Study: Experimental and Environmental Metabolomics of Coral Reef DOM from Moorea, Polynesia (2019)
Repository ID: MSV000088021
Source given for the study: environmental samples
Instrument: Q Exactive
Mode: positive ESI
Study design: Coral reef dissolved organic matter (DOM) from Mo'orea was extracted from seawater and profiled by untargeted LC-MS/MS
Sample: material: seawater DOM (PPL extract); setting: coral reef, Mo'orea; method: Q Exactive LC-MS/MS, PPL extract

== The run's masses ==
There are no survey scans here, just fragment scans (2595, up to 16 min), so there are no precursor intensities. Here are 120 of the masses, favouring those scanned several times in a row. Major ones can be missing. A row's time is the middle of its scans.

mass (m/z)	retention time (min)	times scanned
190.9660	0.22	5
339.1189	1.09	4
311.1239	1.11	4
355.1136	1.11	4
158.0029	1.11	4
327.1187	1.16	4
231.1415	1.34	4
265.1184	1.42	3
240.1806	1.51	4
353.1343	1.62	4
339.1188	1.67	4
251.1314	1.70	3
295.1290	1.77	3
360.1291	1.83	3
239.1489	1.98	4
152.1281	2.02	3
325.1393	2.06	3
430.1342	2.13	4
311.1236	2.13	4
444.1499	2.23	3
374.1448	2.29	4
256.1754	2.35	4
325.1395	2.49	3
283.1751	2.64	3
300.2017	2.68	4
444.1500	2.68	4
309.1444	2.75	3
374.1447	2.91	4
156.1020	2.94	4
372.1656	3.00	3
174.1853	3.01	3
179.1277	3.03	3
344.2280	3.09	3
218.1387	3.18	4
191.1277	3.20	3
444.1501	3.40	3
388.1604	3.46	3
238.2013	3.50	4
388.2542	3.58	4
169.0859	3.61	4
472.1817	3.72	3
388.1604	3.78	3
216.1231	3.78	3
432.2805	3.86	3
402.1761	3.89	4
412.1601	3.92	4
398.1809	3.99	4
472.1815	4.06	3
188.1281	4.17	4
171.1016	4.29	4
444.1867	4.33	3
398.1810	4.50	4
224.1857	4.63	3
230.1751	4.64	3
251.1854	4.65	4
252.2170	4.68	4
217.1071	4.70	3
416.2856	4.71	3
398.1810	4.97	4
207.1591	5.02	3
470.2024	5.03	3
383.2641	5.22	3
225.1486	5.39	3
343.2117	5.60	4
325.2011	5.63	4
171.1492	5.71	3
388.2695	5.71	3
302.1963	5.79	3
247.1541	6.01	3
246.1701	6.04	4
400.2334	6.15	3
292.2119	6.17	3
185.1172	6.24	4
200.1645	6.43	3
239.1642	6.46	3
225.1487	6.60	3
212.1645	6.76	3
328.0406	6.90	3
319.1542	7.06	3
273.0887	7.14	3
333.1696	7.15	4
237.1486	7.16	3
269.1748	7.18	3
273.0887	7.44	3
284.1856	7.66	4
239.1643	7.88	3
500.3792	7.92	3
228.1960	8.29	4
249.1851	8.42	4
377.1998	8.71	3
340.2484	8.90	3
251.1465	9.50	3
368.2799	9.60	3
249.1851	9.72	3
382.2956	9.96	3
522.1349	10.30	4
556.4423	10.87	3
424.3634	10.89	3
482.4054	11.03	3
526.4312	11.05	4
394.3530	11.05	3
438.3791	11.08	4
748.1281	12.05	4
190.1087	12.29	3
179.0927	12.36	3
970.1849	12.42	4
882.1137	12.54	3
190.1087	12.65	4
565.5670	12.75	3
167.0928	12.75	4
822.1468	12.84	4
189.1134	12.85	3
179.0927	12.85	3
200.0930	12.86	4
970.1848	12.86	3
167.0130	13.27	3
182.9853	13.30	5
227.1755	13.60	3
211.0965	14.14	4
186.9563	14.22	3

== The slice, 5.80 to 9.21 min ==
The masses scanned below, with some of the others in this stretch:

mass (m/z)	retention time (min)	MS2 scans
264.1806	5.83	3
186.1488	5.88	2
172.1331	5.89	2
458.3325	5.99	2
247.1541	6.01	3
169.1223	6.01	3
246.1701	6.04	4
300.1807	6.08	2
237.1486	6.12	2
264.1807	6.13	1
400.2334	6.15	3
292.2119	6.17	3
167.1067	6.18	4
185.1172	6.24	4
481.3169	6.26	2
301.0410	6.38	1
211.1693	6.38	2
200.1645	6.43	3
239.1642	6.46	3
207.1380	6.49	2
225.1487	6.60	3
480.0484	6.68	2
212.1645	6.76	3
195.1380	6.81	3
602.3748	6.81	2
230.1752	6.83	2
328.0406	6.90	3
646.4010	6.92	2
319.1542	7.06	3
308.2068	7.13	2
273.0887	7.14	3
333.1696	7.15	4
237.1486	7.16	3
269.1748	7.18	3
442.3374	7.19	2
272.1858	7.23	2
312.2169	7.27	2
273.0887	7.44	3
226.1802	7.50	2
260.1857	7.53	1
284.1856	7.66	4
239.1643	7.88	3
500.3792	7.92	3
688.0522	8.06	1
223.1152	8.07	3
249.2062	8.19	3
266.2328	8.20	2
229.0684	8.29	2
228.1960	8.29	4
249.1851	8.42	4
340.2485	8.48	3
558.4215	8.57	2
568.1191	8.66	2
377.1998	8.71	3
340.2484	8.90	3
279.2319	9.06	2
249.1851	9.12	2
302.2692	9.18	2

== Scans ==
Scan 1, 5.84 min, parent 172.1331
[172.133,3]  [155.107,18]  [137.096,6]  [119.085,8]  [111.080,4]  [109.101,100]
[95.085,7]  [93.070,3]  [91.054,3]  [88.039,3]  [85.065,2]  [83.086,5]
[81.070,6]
The ion is C9H18NO2+. Estimated probability 1.00.
Peaks: 172.133 C9H18NO2+ precursor; 155.107 C9H15O2+ loss of NH3; 137.096 C9H13O+ loss of H2O + NH3; 119.085 C9H11+ loss of 2 H2O + NH3; 109.101 C8H13+ loss of CH5NO2; 95.085 C7H11+ loss of C2H7NO2; 83.086 C6H11+ loss of C3H7NO2; 81.070 C6H9+ loss of C3H9NO2

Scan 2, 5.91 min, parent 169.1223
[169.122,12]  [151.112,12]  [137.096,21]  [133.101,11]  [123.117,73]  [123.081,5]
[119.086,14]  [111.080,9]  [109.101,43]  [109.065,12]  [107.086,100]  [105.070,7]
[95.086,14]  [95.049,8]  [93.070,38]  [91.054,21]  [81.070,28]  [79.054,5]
Ion C10H17O2+, likely [M+H]+ of C10H16O2; structure open. Estimated probability 0.95.
Peaks: 169.122 C10H17O2+ precursor; 151.112 C10H15O+ loss of H2O; 137.096 C9H13O+ loss of CH4O; 133.101 C10H13+ loss of 2 H2O; 123.117 C9H15+ loss of CH2O2; 123.081 C8H11O+ loss of C2H6O; 119.086 C9H11+; 111.080 C7H11O+ loss of C3H6O; 109.101 C8H13+ loss of C2H4O2; 109.065 C7H9O+ loss of C3H8O; 107.086 C8H11+ loss of C2H6O2; 105.070 C8H9+; 95.086 C7H11+ loss of C3H6O2; 95.049 C6H7O+ loss of C4H10O; 93.070 C7H9+ loss of C3H8O2; 91.054 C7H7+; 81.070 C6H9+ loss of C4H8O2; 79.054 C6H7+ loss of C4H10O2

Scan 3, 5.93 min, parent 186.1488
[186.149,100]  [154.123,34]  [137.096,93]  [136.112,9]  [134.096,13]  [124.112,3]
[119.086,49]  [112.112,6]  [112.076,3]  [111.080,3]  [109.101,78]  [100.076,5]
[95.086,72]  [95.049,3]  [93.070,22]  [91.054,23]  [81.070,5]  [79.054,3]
The ion is C10H20NO2+. Estimated probability 1.00.
Peaks: 186.149 C10H20NO2+ precursor; 154.123 C9H16NO+ loss of CH4O; 137.096 C9H13O+; 136.112 C9H14N+; 134.096 C9H12N+; 119.086 C9H11+; 112.112 C7H14N+ loss of C3H6O2; 109.101 C8H13+ loss of C2H7NO2; 100.076 C5H10NO+ loss of C5H10O; 95.086 C7H11+ loss of C3H9NO2; 93.070 C7H9+; 91.054 C7H7+; 81.070 C6H9+ loss of C4H11NO2

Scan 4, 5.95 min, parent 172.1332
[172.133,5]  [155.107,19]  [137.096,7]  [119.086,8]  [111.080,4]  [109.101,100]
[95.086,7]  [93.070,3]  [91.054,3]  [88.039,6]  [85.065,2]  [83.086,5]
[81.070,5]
Ion C9H18NO2+, likely [M+NH4]+ of C9H14O2; structure open. Estimated probability 0.83.
Peaks: 172.133 C9H18NO2+ precursor; 155.107 C9H15O2+ loss of NH3; 137.096 C9H13O+ loss of H2O + NH3; 119.086 C9H11+ loss of 2 H2O + NH3; 109.101 C8H13+ loss of CH5NO2; 95.086 C7H11+ loss of C2H7NO2; 83.086 C6H11+ loss of C3H7NO2; 81.070 C6H9+ loss of C3H9NO2

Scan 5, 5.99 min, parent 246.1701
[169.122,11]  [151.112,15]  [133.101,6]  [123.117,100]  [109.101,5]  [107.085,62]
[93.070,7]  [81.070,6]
The ion is C12H24NO4+. Estimated probability 1.00. Likely class: Prenol lipids.
Peaks: 169.122 C10H17O2+ loss of C2H7NO2; 151.112 C10H15O+; 133.101 C10H13+; 123.117 C9H15+ loss of C3H9NO4; 109.101 C8H13+ loss of C4H11NO4; 107.085 C8H11+; 93.070 C7H9+; 81.070 C6H9+ loss of C6H15NO4

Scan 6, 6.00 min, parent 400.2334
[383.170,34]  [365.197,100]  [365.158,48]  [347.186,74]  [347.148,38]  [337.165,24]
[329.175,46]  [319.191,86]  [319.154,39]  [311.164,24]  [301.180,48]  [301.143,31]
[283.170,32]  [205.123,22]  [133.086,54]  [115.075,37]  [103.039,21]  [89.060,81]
Ion C20H34NO7+, likely [M+NH4]+ of C20H30O7; structure open. Estimated probability 0.98.
Peaks: 365.197 C20H29O6+ loss of H2O + NH3; 347.186 C20H27O5+ loss of 2 H2O + NH3; 337.165 C18H25O6+; 329.175 C20H25O4+; 319.191 C19H27O4+; 319.154 C18H23O5+; 311.164 C20H23O3+; 301.180 C19H25O3+; 301.143 C18H21O4+; 283.170 C19H23O2+; 205.123 C13H17O2+ loss of C7H17NO5; 133.086 C6H13O3+; 115.075 C6H11O2+; 103.039 C4H7O3+; 89.060 C4H9O2+

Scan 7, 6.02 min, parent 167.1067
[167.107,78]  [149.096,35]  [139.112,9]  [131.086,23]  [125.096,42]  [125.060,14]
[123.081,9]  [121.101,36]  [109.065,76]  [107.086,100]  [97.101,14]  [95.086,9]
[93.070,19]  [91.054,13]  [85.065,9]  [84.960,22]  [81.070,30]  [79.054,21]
The ion is C10H15O2+. Estimated probability 1.00.
Peaks: 167.107 C10H15O2+ precursor; 149.096 C10H13O+ loss of H2O; 139.112 C9H15O+ loss of CO; 131.086 C10H11+ loss of 2 H2O; 125.096 C8H13O+ loss of C2H2O; 125.060 C7H9O2+ loss of C3H6; 123.081 C8H11O+ loss of C2H4O; 121.101 C9H13+ loss of CH2O2; 109.065 C7H9O+ loss of C3H6O; 107.086 C8H11+ loss of C2H4O2; 97.101 C7H13+ loss of C3H2O2; 95.086 C7H11+ loss of C3H4O2; 93.070 C7H9+ loss of C3H6O2; 91.054 C7H7+ loss of C3H8O2; 85.065 C5H9O+ loss of C5H6O; 81.070 C6H9+ loss of C4H6O2; 79.054 C6H7+ loss of C4H8O2

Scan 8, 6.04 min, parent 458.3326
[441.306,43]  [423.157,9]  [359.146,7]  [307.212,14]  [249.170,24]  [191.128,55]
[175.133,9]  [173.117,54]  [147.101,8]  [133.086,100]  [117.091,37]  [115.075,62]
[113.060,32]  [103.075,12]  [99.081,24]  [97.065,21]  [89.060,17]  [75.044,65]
Ion C21H48NO9+, likely [M+NH4]+ of C21H44O9; structure open. Estimated probability 0.97. Likely class: Organooxygen compounds.
Peaks: 441.306 C21H45O9+ loss of NH3; 249.170 C12H25O5+; 191.128 C9H19O4+; 175.133 C9H19O3+; 173.117 C9H17O3+; 147.101 C7H15O3+; 133.086 C6H13O3+; 117.091 C6H13O2+; 115.075 C6H11O2+; 113.060 C6H9O2+; 103.075 C5H11O2+; 99.081 C6H11O+; 97.065 C6H9O+; 89.060 C4H9O2+; 75.044 C3H7O2+

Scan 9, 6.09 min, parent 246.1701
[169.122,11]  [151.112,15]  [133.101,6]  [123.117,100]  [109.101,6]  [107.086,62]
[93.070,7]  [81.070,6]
The ion is C12H24NO4+. Estimated probability 1.00. Likely class: Prenol lipids.
Peaks: 169.122 C10H17O2+ loss of C2H7NO2; 151.112 C10H15O+; 133.101 C10H13+; 123.117 C9H15+ loss of C3H9NO4; 109.101 C8H13+ loss of C4H11NO4; 107.086 C8H11+; 93.070 C7H9+; 81.070 C6H9+ loss of C6H15NO4

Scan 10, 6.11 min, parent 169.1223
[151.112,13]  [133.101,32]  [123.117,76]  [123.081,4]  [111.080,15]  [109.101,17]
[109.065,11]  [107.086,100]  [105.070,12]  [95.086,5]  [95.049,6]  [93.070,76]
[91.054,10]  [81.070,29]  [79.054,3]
Ion C10H17O2+, likely [M+H]+ of C10H16O2; structure open. Estimated probability 0.95.
Peaks: 151.112 C10H15O+ loss of H2O; 133.101 C10H13+ loss of 2 H2O; 123.117 C9H15+ loss of CH2O2; 123.081 C8H11O+ loss of C2H6O; 111.080 C7H11O+ loss of C3H6O; 109.101 C8H13+ loss of C2H4O2; 109.065 C7H9O+ loss of C3H8O; 107.086 C8H11+ loss of C2H6O2; 105.070 C8H9+; 95.086 C7H11+ loss of C3H6O2; 95.049 C6H7O+ loss of C4H10O; 93.070 C7H9+ loss of C3H8O2; 91.054 C7H7+; 81.070 C6H9+ loss of C4H8O2

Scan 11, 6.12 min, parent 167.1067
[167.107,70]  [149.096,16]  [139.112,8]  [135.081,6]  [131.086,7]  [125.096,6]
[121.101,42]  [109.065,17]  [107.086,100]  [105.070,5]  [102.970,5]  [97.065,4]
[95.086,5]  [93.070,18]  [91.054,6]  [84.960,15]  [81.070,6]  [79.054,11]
The ion is C10H15O2+. Estimated probability 1.00.
Peaks: 167.107 C10H15O2+ precursor; 149.096 C10H13O+ loss of H2O; 139.112 C9H15O+ loss of CO; 135.081 C9H11O+ loss of CH4O; 131.086 C10H11+ loss of 2 H2O; 125.096 C8H13O+ loss of C2H2O; 121.101 C9H13+ loss of CH2O2; 109.065 C7H9O+ loss of C3H6O; 107.086 C8H11+ loss of C2H4O2; 105.070 C8H9+ loss of C2H6O2; 97.065 C6H9O+ loss of C4H6O; 95.086 C7H11+ loss of C3H4O2; 93.070 C7H9+ loss of C3H6O2; 91.054 C7H7+ loss of C3H8O2; 81.070 C6H9+ loss of C4H6O2; 79.054 C6H7+ loss of C4H8O2

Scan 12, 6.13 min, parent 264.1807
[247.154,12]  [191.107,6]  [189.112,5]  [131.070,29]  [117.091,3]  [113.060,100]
Ion C12H26NO5+, likely [M+NH4]+ of C12H22O5; structure open. Estimated probability 0.96.
Peaks: 247.154 C12H23O5+ loss of NH3; 189.112 C9H17O4+ loss of C3H9NO; 131.070 C6H11O3+ loss of C6H15NO2; 113.060 C6H9O2+

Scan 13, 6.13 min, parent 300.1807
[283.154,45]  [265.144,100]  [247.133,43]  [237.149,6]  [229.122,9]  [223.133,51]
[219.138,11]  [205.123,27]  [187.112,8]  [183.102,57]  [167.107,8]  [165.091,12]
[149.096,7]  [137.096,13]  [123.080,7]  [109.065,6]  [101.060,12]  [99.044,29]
Ion C15H26NO5+, likely [M+NH4]+ of C15H22O5; structure open. Estimated probability 0.99.
Peaks: 283.154 C15H23O5+ loss of NH3; 265.144 C15H21O4+ loss of H2O + NH3; 247.133 C15H19O3+ loss of 2 H2O + NH3; 237.149 C14H21O3+ loss of CH5NO2; 229.122 C15H17O2+; 223.133 C13H19O3+ loss of C2H7NO2; 219.138 C14H19O2+; 205.123 C13H17O2+; 187.112 C13H15O+; 183.102 C10H15O3+ loss of C5H11NO2; 167.107 C10H15O2+ loss of C5H11NO3; 165.091 C10H13O2+ loss of C5H13NO3; 149.096 C10H13O+ loss of C5H13NO4; 137.096 C9H13O+ loss of C6H13NO4; 123.080 C8H11O+ loss of C7H15NO4; 109.065 C7H9O+ loss of C8H17NO4; 101.060 C5H9O2+ loss of C10H17NO3; 99.044 C5H7O2+

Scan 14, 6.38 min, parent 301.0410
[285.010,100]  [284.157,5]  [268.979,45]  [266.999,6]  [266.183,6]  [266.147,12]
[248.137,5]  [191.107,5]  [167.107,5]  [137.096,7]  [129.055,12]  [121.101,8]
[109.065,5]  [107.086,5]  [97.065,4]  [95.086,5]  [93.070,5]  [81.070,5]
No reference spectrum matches. Formula: undetermined. Fragments with one fitting formula: 93.070 C7H9+, 81.070 C6H9+.

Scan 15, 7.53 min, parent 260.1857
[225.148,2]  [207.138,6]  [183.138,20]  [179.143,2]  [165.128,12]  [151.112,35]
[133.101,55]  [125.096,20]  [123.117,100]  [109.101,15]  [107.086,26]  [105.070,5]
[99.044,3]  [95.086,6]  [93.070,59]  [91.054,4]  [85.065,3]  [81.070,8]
The ion is C13H26NO4+. Estimated probability 1.00.
Peaks: 207.138 C13H19O2+ loss of 2 H2O + NH3; 183.138 C11H19O2+ loss of C2H7NO2; 165.128 C11H17O+; 151.112 C10H15O+; 133.101 C10H13+; 125.096 C8H13O+ loss of C5H13NO3; 123.117 C9H15+ loss of C4H11NO4; 109.101 C8H13+ loss of C5H13NO4; 107.086 C8H11+; 105.070 C8H9+; 95.086 C7H11+ loss of C6H15NO4; 93.070 C7H9+; 81.070 C6H9+ loss of C7H17NO4

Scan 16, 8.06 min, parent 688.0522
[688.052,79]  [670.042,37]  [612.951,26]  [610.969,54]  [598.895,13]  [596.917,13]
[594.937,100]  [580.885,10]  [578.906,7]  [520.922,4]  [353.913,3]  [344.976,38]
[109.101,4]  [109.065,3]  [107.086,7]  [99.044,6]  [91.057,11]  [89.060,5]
Likely inorganic or metal-containing ion. Estimated probability 0.65.

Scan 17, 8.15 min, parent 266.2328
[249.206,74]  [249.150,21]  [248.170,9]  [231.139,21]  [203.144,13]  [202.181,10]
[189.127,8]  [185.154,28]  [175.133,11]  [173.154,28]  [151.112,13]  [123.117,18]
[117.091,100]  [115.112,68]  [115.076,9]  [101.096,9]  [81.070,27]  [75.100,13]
Ion C13H32NO4+, likely [M+NH4]+ of C13H28O4; structure open. Estimated probability 0.95. Likely class: Organooxygen compounds.
Structure candidates for C13H28O4 [M+NH4]+, most likely first: 3-[3-(3-butoxypropoxy)propoxy]propan-1-ol, CCCCOCCCOCCCOCCCO: 0.07; Tri(propylene glycol) butyl ether, CCCCOCC(C)OCC(C)OCC(C)O: 0.05; something else: 0.88
Peaks: 249.206 C13H29O4+ loss of NH3; 202.181 C11H24NO2+; 185.154 C11H21O2+; 173.154 C10H21O2+; 123.117 C9H15+; 117.091 C6H13O2+; 115.112 C7H15O+; 115.076 C6H11O2+; 101.096 C6H13O+; 81.070 C6H9+

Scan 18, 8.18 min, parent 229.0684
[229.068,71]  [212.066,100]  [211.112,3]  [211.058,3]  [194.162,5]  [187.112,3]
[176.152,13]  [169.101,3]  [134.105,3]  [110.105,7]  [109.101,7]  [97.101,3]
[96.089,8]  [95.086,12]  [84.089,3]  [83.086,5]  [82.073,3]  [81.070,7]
Ion formula probably C14H13OS+. Estimated probability 0.65.
Peaks: 229.068 C14H13OS+ precursor; 212.066 C14H12S+•; 81.070 C6H9+ loss of C8H4OS

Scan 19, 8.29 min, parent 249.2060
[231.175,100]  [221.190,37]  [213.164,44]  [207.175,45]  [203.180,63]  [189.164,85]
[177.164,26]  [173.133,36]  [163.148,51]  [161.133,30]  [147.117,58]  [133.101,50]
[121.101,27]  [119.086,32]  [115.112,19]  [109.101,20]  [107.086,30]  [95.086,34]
Elutes with scan 17, and the two masses fit one molecule, C13H28O4, as [M+NH4]+ there and [M+H]+ here. That would make the ion C13H29O4+.
Peaks: 177.164 C13H21+; 163.148 C12H19+; 161.133 C12H17+; 147.117 C11H15+; 133.101 C10H13+; 121.101 C9H13+; 119.086 C9H11+; 115.112 C7H15O+ loss of C6H14O3; 109.101 C8H13+; 107.086 C8H11+; 95.086 C7H11+

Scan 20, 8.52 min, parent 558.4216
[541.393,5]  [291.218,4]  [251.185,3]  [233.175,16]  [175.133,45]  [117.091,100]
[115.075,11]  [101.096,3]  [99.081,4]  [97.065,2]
[M+NH4]+ of C27H56O10; best candidate, uncertain: PPG (9), CC(O)COC(C)COC(C)COC(C)COC(C)COC(C)COC(C)COC(C)COC(C)CO. Estimated probability 0.67. Likely class: Organooxygen compounds.
Structure candidates for C27H56O10 [M+NH4]+, most likely first: PPG (9), CC(O)COC(C)COC(C)COC(C)COC(C)COC(C)COC(C)COC(C)COC(C)CO: 0.67; something else: 0.33
Peaks: 233.175 C12H25O4+; 175.133 C9H19O3+; 117.091 C6H13O2+; 115.075 C6H11O2+; 99.081 C6H11O+

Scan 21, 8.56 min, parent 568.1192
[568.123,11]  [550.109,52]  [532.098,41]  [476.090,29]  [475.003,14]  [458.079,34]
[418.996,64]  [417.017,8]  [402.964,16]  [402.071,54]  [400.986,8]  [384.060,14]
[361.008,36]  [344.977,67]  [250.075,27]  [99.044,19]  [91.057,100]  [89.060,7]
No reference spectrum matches. Formula: undetermined. Losses from the precursor: H2O to 550.109, 2 H2O to 532.098. Fragments with one fitting formula: 99.044 C5H7O2+, 89.060 C4H9O2+.

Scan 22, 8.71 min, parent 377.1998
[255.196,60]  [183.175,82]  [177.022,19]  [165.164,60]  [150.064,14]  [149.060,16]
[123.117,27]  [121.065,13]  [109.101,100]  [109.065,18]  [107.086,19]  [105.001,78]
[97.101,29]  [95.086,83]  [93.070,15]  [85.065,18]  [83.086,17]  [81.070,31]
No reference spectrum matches. Ranked ion formulas (unconfirmed): C18H33O6S+ 0.11. Fragments with one fitting formula: 165.164 C12H21+, 123.117 C9H15+, 121.065 C8H9O+, 109.101 C8H13+, 109.065 C7H9O+, 107.086 C8H11+, 97.101 C7H13+, 95.086 C7H11+, 93.070 C7H9+, 85.065 C5H9O+, 83.086 C6H11+, 81.070 C6H9+.

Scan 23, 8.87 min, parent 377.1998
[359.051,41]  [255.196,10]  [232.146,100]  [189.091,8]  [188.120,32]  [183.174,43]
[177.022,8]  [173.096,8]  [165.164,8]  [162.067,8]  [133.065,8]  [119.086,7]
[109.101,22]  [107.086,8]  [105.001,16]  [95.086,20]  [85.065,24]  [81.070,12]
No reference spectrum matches. Formula: undetermined. Fragments with one fitting formula: 165.164 C12H21+, 133.065 C9H9O+, 119.086 C9H11+, 109.101 C8H13+, 107.086 C8H11+, 95.086 C7H11+, 85.065 C5H9O+, 81.070 C6H9+.

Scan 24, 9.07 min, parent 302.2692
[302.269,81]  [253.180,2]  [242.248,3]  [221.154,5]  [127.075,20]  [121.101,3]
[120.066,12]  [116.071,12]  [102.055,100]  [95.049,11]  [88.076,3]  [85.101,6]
[M+H]+ of C17H35NO3; probably CCCCCCCCCCCCCNC(C(=O)O)C(C)O or a near isomer. Estimated probability 0.78.
Structure candidates for C17H35NO3 [M+H]+, most likely first: CCCCCCCCCCCCCNC(C(=O)O)C(C)O: 0.22; something else: 0.78
Peaks: 302.269 C17H36NO3+ precursor; 127.075 C7H11O2+; 120.066 C4H10NO3+ loss of C13H26; 116.071 C5H10NO2+ loss of C12H26O; 102.055 C4H8NO2+; 95.049 C6H7O+; 85.101 C6H13+

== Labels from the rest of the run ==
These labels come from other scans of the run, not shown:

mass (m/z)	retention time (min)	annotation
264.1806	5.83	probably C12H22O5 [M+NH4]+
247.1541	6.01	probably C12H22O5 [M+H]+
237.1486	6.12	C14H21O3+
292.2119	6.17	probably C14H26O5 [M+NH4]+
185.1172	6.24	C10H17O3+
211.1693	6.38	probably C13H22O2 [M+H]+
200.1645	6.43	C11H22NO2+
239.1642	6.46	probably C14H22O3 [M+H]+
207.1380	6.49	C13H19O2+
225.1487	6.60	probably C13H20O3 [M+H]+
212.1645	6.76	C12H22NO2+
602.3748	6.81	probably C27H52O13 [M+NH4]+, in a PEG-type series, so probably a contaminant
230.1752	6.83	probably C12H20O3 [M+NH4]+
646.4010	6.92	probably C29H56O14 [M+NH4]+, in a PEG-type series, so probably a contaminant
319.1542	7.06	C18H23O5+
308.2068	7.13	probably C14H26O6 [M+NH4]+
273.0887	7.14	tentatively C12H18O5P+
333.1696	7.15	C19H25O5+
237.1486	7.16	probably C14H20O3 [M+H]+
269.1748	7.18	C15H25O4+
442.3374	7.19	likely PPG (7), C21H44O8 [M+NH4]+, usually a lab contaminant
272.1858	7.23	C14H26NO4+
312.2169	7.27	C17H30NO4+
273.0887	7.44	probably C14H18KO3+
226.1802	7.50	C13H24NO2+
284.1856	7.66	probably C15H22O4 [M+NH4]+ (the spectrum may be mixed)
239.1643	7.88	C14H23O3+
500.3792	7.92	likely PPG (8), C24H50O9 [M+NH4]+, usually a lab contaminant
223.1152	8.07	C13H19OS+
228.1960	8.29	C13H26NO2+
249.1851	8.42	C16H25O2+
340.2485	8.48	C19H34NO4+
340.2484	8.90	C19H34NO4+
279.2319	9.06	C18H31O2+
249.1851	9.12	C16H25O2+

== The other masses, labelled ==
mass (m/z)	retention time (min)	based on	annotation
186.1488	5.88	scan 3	C10H20NO2+
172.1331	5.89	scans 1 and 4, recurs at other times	probably C9H14O2 [M+NH4]+ (perhaps background, or a peak's tail)
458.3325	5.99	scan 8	probably C21H44O9 [M+NH4]+
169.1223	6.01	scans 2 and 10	probably C10H16O2 [M+H]+
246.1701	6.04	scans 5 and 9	C12H24NO4+
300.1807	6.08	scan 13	probably C15H22O5 [M+NH4]+
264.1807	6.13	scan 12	probably C12H22O5 [M+NH4]+
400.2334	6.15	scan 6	probably C20H30O7 [M+NH4]+
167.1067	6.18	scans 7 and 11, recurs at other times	C10H15O2+ (perhaps background, or a peak's tail)
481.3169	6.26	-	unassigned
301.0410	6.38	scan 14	unassigned
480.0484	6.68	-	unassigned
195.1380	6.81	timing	probably [M+H-H2O]+ of the molecule that gives 230.1752 (C12H20O3)
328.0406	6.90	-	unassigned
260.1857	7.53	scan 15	C13H26NO4+
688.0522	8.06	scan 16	probably an inorganic or metal-containing ion
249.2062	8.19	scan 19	probably C13H28O4 [M+H]+
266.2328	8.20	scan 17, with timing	probably [M+NH4]+ of the molecule that gives 249.2062 (C13H28O4)
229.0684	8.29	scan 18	tentatively C14H13OS+
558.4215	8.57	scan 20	tentatively PPG (9), C27H56O10 [M+NH4]+, usually a lab contaminant
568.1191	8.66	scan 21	unassigned
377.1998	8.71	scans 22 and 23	unassigned
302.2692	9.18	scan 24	likely CCCCCCCCCCCCCNC(C(=O)O)C(C)O or an isomer, C17H35NO3 [M+H]+

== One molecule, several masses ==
- At 6.83 min, 2 masses probably come from one molecule, C12H20O3: 230.1752 [M+NH4]+ and 195.1380 [M+H-H2O]+.
- At 8.19 min, 2 masses probably come from one molecule, C13H28O4: 249.2062 [M+H]+ and 266.2328 [M+NH4]+.